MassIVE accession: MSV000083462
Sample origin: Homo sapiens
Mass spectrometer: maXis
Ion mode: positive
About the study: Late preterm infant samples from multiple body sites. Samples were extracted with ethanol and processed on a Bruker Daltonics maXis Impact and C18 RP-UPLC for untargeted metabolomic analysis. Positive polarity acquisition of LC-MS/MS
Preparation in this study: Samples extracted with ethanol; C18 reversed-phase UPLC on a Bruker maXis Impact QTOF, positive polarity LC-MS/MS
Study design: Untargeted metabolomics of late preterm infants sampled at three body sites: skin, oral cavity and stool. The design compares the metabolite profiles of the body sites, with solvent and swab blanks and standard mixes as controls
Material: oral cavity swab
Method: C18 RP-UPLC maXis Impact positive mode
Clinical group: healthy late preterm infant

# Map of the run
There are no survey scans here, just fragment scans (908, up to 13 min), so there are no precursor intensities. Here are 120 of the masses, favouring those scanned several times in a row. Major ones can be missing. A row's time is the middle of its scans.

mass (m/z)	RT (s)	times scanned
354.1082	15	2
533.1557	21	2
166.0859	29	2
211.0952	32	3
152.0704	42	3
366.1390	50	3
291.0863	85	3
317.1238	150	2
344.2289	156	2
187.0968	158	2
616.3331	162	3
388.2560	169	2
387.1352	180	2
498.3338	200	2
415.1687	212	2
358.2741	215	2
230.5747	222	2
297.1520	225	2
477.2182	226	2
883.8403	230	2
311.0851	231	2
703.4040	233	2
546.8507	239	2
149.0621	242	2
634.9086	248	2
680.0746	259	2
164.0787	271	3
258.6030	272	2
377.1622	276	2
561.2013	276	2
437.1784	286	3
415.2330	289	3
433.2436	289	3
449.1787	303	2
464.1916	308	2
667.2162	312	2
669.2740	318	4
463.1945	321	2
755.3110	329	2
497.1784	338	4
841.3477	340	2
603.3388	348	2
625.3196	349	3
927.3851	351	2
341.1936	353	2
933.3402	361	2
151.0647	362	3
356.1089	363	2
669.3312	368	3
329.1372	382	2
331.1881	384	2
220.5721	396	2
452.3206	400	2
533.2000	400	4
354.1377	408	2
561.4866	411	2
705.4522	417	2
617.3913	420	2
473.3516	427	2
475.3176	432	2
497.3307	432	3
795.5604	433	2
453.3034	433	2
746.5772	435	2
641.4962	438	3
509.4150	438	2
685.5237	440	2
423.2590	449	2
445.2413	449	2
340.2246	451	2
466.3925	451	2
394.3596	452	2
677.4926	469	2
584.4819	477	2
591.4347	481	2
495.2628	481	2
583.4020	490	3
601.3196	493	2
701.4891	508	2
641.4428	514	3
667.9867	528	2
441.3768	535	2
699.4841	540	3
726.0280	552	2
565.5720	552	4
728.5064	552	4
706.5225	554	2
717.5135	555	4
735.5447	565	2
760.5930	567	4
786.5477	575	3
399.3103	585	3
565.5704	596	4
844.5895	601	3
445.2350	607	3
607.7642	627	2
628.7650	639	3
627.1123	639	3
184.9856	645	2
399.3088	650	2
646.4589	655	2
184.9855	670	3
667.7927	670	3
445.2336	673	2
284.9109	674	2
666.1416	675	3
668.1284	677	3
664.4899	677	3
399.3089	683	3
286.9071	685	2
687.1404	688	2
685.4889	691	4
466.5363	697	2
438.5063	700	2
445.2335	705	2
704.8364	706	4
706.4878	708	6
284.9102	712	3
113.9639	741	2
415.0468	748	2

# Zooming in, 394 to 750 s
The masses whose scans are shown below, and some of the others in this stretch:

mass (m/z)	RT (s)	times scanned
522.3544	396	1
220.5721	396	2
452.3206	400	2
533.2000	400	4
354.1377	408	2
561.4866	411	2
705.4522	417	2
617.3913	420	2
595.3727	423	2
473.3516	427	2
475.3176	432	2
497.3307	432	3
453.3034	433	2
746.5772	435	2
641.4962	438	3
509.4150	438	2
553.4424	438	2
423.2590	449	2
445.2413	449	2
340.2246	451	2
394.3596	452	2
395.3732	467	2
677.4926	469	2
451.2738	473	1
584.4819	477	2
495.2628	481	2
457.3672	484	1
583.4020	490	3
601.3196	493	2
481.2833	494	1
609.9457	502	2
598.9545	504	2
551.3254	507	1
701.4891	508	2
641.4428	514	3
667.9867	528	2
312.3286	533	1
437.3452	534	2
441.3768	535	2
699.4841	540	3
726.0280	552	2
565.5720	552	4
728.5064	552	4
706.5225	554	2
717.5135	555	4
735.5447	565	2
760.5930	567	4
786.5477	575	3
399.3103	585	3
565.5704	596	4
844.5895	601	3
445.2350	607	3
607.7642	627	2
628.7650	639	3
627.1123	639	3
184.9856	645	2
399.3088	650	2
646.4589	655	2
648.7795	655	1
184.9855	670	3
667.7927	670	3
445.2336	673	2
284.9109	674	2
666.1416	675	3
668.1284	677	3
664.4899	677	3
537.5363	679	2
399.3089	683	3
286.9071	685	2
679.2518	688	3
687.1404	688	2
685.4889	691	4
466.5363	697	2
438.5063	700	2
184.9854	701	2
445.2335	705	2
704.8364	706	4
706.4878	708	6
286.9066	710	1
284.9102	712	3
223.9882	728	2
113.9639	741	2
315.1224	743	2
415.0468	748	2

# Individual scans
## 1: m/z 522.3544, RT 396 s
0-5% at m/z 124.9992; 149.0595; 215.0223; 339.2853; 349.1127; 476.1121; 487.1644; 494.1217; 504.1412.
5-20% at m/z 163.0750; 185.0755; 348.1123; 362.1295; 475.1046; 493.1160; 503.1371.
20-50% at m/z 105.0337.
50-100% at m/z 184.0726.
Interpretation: Composition C26H53NO7P+; not identified further. (p = 0.99). Likely class: Glycerophospholipids.
Fragment ions: 184.0726: C5H15NO4P+ | 163.0750: C10H11O2+ | 149.0595: C9H9O2+ | 124.9992: C2H6O4P+ | 105.0337: C7H5O+

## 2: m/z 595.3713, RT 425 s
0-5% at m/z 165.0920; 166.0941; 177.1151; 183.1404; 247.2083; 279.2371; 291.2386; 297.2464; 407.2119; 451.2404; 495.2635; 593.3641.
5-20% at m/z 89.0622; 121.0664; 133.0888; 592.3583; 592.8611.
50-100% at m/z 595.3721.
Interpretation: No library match. Formula: undetermined.

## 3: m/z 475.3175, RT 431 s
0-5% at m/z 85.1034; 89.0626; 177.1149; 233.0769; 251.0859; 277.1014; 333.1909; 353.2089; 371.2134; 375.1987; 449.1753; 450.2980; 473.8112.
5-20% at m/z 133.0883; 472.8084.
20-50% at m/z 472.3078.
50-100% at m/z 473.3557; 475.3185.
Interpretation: Best ion formula, uncertain: C27H43N2O5+. The call may need more than this one scan.

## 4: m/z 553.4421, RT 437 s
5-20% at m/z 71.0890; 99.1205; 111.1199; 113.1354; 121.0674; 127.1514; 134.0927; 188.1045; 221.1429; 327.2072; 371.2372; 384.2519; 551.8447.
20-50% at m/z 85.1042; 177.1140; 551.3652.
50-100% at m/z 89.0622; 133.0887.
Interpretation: Best ion formula, uncertain: C28H61N2O8+. This ion alone may not settle the call. Much of the strong signal is not assigned to this ion.

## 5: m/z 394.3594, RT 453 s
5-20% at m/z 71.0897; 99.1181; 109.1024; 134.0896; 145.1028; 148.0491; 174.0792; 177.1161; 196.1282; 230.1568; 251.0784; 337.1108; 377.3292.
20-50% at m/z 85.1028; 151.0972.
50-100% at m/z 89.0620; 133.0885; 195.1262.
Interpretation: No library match. Formula: undetermined. Low-mass fragments fit 109.1024 C8H13+, 99.1181 C7H15+.

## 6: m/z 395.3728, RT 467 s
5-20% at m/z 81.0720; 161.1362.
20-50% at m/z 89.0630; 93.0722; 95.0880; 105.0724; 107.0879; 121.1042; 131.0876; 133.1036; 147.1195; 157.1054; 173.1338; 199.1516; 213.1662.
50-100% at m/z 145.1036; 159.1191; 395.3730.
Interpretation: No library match. Formula: undetermined. Low-mass fragments fit 173.1338 C13H17+.

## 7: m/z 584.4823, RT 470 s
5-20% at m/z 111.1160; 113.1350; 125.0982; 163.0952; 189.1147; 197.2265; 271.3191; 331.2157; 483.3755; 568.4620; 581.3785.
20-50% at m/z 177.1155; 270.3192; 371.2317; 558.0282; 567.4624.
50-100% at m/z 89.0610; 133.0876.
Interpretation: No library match. Formula: undetermined. Low-mass fragments fit 111.1160 C8H15+, 89.0610 C4H9O2+. Possible markers: 89.0610 (polyethylene glycol unit).

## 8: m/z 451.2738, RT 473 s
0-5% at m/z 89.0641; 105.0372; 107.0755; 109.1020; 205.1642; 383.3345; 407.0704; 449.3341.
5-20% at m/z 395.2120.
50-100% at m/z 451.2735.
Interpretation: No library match. Formula: undetermined. Neutral losses: C4H8 to 395.2120. Low-mass fragments fit 109.1020 C8H13+.

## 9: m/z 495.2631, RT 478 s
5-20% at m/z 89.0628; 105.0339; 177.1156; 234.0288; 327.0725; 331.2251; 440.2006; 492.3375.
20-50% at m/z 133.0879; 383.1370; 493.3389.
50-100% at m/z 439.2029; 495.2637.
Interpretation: Best ion formula, uncertain: C30H40O4P+. This scan alone may not settle the call.

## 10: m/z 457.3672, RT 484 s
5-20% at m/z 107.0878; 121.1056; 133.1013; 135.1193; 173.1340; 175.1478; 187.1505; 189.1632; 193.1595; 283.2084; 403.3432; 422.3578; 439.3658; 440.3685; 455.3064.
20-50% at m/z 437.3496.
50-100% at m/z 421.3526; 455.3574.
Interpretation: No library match. Formula: undetermined. Low-mass fragments fit 173.1340 C13H17+, 133.1013 C10H13+.

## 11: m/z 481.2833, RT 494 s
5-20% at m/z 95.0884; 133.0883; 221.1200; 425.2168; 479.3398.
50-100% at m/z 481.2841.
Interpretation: Best ion formula, uncertain: C32H37N2O2+. This scan alone may not settle the call.

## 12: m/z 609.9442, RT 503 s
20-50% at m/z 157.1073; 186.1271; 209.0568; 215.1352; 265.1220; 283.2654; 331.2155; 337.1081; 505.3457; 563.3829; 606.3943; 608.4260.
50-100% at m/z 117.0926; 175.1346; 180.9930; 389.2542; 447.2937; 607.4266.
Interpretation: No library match. Formula: undetermined.

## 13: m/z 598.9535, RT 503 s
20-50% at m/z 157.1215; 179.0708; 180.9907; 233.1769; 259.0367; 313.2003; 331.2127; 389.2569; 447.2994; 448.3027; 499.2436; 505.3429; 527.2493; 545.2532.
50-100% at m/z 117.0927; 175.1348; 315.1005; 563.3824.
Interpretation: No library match. Formula: undetermined.

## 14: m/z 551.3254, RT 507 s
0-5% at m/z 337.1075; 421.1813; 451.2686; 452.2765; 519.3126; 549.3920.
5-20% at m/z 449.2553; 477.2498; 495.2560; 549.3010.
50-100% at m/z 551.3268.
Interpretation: Best ion formula, uncertain: C33H44FN2O4+. This scan alone may not settle the call.

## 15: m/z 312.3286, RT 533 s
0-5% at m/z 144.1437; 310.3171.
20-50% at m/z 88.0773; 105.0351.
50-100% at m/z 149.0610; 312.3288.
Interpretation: Best ion formula, uncertain: C20H42NO+. This scan alone may not settle the call. Much of the strong signal is not assigned to this ion.

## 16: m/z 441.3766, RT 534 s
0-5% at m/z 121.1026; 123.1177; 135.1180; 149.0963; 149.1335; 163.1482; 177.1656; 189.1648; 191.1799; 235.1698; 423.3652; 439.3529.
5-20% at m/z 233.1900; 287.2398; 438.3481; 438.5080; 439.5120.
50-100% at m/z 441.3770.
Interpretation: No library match. Formula: undetermined. Neutral losses: H2O to 423.3652. Low-mass fragments fit 163.1482 C12H19+, 149.1335 C11H17+, 135.1180 C10H15+, 123.1177 C9H15+.

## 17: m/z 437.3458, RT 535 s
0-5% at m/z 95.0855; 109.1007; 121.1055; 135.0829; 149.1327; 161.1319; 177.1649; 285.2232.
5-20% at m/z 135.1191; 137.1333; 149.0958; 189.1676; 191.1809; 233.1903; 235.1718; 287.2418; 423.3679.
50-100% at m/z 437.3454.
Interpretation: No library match. Formula: undetermined. Low-mass fragments fit 149.1327 C11H17+, 137.1333 C10H17+, 109.1007 C8H13+, 95.0855 C7H11+.

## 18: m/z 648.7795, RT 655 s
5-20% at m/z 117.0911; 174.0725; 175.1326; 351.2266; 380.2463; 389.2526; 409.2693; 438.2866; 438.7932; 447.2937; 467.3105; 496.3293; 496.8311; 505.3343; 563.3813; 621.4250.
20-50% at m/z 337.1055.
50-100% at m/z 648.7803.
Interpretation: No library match. Formula: undetermined.

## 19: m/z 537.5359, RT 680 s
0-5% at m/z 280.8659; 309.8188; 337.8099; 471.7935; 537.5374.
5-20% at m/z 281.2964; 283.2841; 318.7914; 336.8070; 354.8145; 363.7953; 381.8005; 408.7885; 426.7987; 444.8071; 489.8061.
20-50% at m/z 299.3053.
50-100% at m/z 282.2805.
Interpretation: Tentatively N-[2-(hexadecanoylamino)ethyl]hexadecanamide, CCCCCCCCCCCCCCCC(=O)NCCNC(=O)CCCCCCCCCCCCCCC or a related isomer (C34H68N2O2, [M+H]+). (p = 0.66). Likely class: Fatty Acyls.
Fragment ions: 537.5374: precursor | 299.3053: C18H39N2O+ | 282.2805: C18H36NO+ | 281.2964: C18H37N2+

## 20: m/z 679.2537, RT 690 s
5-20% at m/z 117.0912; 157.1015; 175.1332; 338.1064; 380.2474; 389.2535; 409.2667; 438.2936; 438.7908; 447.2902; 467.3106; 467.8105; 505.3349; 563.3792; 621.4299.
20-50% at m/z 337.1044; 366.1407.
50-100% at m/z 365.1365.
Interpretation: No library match. Formula: undetermined. Low-mass fragments fit 157.1015 C12H13+.

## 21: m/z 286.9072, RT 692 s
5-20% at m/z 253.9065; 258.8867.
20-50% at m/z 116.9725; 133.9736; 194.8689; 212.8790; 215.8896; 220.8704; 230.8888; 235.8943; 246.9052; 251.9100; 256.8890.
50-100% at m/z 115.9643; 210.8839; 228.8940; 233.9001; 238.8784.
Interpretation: Reads as inorganic or metal-containing ion. (p = 0.80)

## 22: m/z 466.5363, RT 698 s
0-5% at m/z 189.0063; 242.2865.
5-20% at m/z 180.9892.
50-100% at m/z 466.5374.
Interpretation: Best ion formula, uncertain: C32H68N+. This scan alone may not settle the call.

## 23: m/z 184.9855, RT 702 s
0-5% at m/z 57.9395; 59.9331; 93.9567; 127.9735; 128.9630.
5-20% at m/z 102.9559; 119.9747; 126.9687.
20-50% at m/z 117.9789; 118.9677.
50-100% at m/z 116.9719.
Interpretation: Reads as inorganic or metal-containing ion. (p = 0.80)

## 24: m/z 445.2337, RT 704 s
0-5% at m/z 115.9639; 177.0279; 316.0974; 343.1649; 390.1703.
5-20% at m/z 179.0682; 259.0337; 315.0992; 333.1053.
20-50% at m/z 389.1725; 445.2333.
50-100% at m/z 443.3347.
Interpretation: Best ion formula, uncertain: C20H39NaO7P+.

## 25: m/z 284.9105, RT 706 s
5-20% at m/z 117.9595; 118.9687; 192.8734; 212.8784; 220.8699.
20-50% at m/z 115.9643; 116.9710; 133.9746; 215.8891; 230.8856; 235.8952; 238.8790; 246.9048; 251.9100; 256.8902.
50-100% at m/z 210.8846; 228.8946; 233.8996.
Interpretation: Reads as inorganic or metal-containing ion. (p = 0.80)

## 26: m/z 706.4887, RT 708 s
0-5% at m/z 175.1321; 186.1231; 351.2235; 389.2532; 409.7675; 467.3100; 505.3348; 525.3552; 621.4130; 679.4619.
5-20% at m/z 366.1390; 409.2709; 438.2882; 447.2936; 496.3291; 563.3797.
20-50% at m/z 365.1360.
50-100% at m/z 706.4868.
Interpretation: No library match. Formula: undetermined.

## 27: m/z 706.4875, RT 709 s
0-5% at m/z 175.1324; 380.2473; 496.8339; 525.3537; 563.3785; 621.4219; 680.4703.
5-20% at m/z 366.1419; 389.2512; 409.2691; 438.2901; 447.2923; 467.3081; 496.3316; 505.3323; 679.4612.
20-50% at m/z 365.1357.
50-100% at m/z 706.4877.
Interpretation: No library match. Formula: undetermined.

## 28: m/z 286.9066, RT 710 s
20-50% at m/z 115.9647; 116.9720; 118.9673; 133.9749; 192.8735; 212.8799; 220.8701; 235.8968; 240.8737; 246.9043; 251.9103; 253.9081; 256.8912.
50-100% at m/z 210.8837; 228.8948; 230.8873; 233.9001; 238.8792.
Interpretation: Reads as inorganic or metal-containing ion. (p = 0.80)

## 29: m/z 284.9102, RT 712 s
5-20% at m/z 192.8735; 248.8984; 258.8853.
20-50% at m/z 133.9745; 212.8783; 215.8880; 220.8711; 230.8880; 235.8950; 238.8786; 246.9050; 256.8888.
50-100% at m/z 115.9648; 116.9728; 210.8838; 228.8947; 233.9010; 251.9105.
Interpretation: Reads as inorganic or metal-containing ion. (p = 0.80)

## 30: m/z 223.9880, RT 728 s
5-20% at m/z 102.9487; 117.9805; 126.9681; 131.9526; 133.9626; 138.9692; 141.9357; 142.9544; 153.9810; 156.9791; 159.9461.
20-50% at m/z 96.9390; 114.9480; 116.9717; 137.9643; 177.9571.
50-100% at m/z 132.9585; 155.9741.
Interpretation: Reads as inorganic or metal-containing ion. (p = 0.80)

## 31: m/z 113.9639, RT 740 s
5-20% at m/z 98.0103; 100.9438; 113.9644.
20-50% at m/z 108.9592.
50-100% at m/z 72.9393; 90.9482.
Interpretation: Probably not a sample metabolite as such: iron adduct ion, FeC2H4NO+. (p = 0.97)

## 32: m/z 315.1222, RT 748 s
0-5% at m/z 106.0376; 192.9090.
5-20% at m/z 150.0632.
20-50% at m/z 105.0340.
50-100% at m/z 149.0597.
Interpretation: Likely Diethylene glycol dibenzoate, O=C(OCCOCCOC(=O)c1ccccc1)c1ccccc1 or a close isomer (C18H18O5, [M+H]+). (p = 0.89).
Candidates for C18H18O5 [M+H]+, with the chance of each: Diethylene glycol dibenzoate, O=C(OCCOCCOC(=O)c1ccccc1)c1ccccc1 42% | none of these 58%
Fragment ions: 149.0597: C9H9O2+ loss of C9H10O3 | 105.0340: C7H5O+

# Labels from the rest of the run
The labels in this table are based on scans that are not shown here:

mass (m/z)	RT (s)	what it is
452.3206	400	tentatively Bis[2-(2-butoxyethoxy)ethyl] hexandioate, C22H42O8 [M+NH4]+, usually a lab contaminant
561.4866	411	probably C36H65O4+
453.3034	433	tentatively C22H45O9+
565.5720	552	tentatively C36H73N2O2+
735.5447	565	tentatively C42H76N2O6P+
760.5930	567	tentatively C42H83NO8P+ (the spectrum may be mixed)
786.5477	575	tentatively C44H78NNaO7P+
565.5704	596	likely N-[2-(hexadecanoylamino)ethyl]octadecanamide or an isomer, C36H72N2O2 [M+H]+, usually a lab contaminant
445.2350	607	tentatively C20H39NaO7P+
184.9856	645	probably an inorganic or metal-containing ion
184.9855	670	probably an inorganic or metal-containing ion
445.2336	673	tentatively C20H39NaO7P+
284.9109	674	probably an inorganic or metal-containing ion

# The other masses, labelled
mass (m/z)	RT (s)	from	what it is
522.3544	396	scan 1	C26H53NO7P+
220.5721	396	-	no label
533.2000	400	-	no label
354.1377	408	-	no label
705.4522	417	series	likely a PEG-type polymer or detergent, in a series with steps of C2H4O
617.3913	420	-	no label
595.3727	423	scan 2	no label
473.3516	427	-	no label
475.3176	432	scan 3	tentatively C27H43N2O5+
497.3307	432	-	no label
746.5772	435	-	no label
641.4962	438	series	likely a PEG-type polymer or detergent, in a series with steps of C2H4O
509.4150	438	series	likely a PEG-type polymer or detergent, in a series with steps of C2H4O
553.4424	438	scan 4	tentatively C28H61N2O8+ (the spectrum may be mixed)
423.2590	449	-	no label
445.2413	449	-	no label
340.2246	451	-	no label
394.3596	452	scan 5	no label
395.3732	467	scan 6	no label
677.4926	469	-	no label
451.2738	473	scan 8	no label
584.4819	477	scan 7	no label
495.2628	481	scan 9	tentatively C30H40O4P+
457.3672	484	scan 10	no label
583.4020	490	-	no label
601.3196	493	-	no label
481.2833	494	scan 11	tentatively C32H37N2O2+
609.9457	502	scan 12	no label
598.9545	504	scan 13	no label
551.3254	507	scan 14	tentatively C33H44FN2O4+
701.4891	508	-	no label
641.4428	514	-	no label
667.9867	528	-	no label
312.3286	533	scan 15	tentatively C20H42NO+ (the spectrum may be mixed)
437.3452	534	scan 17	no label
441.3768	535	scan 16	no label
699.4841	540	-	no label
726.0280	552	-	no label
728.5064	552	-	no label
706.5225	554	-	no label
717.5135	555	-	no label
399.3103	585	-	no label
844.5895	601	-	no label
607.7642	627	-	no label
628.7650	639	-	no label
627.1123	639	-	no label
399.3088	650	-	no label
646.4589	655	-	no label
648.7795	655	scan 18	no label
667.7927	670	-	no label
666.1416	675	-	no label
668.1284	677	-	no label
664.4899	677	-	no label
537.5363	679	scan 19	tentatively N-[2-(hexadecanoylamino)ethyl]hexadecanamide or an isomer, C34H68N2O2 [M+H]+, usually a lab contaminant
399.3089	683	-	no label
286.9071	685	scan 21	probably an inorganic or metal-containing ion
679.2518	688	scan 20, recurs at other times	no label (perhaps background, or a peak's tail)
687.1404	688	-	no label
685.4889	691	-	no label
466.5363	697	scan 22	tentatively C32H68N+
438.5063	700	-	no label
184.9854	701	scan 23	probably an inorganic or metal-containing ion
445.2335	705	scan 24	tentatively C20H39NaO7P+
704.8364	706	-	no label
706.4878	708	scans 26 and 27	no label
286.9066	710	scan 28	probably an inorganic or metal-containing ion
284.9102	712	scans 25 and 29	probably an inorganic or metal-containing ion
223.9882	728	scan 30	probably an inorganic or metal-containing ion
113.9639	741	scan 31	probably an iron adduct ion
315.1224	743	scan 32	likely Diethylene glycol dibenzoate or an isomer, C18H18O5 [M+H]+, usually a lab contaminant
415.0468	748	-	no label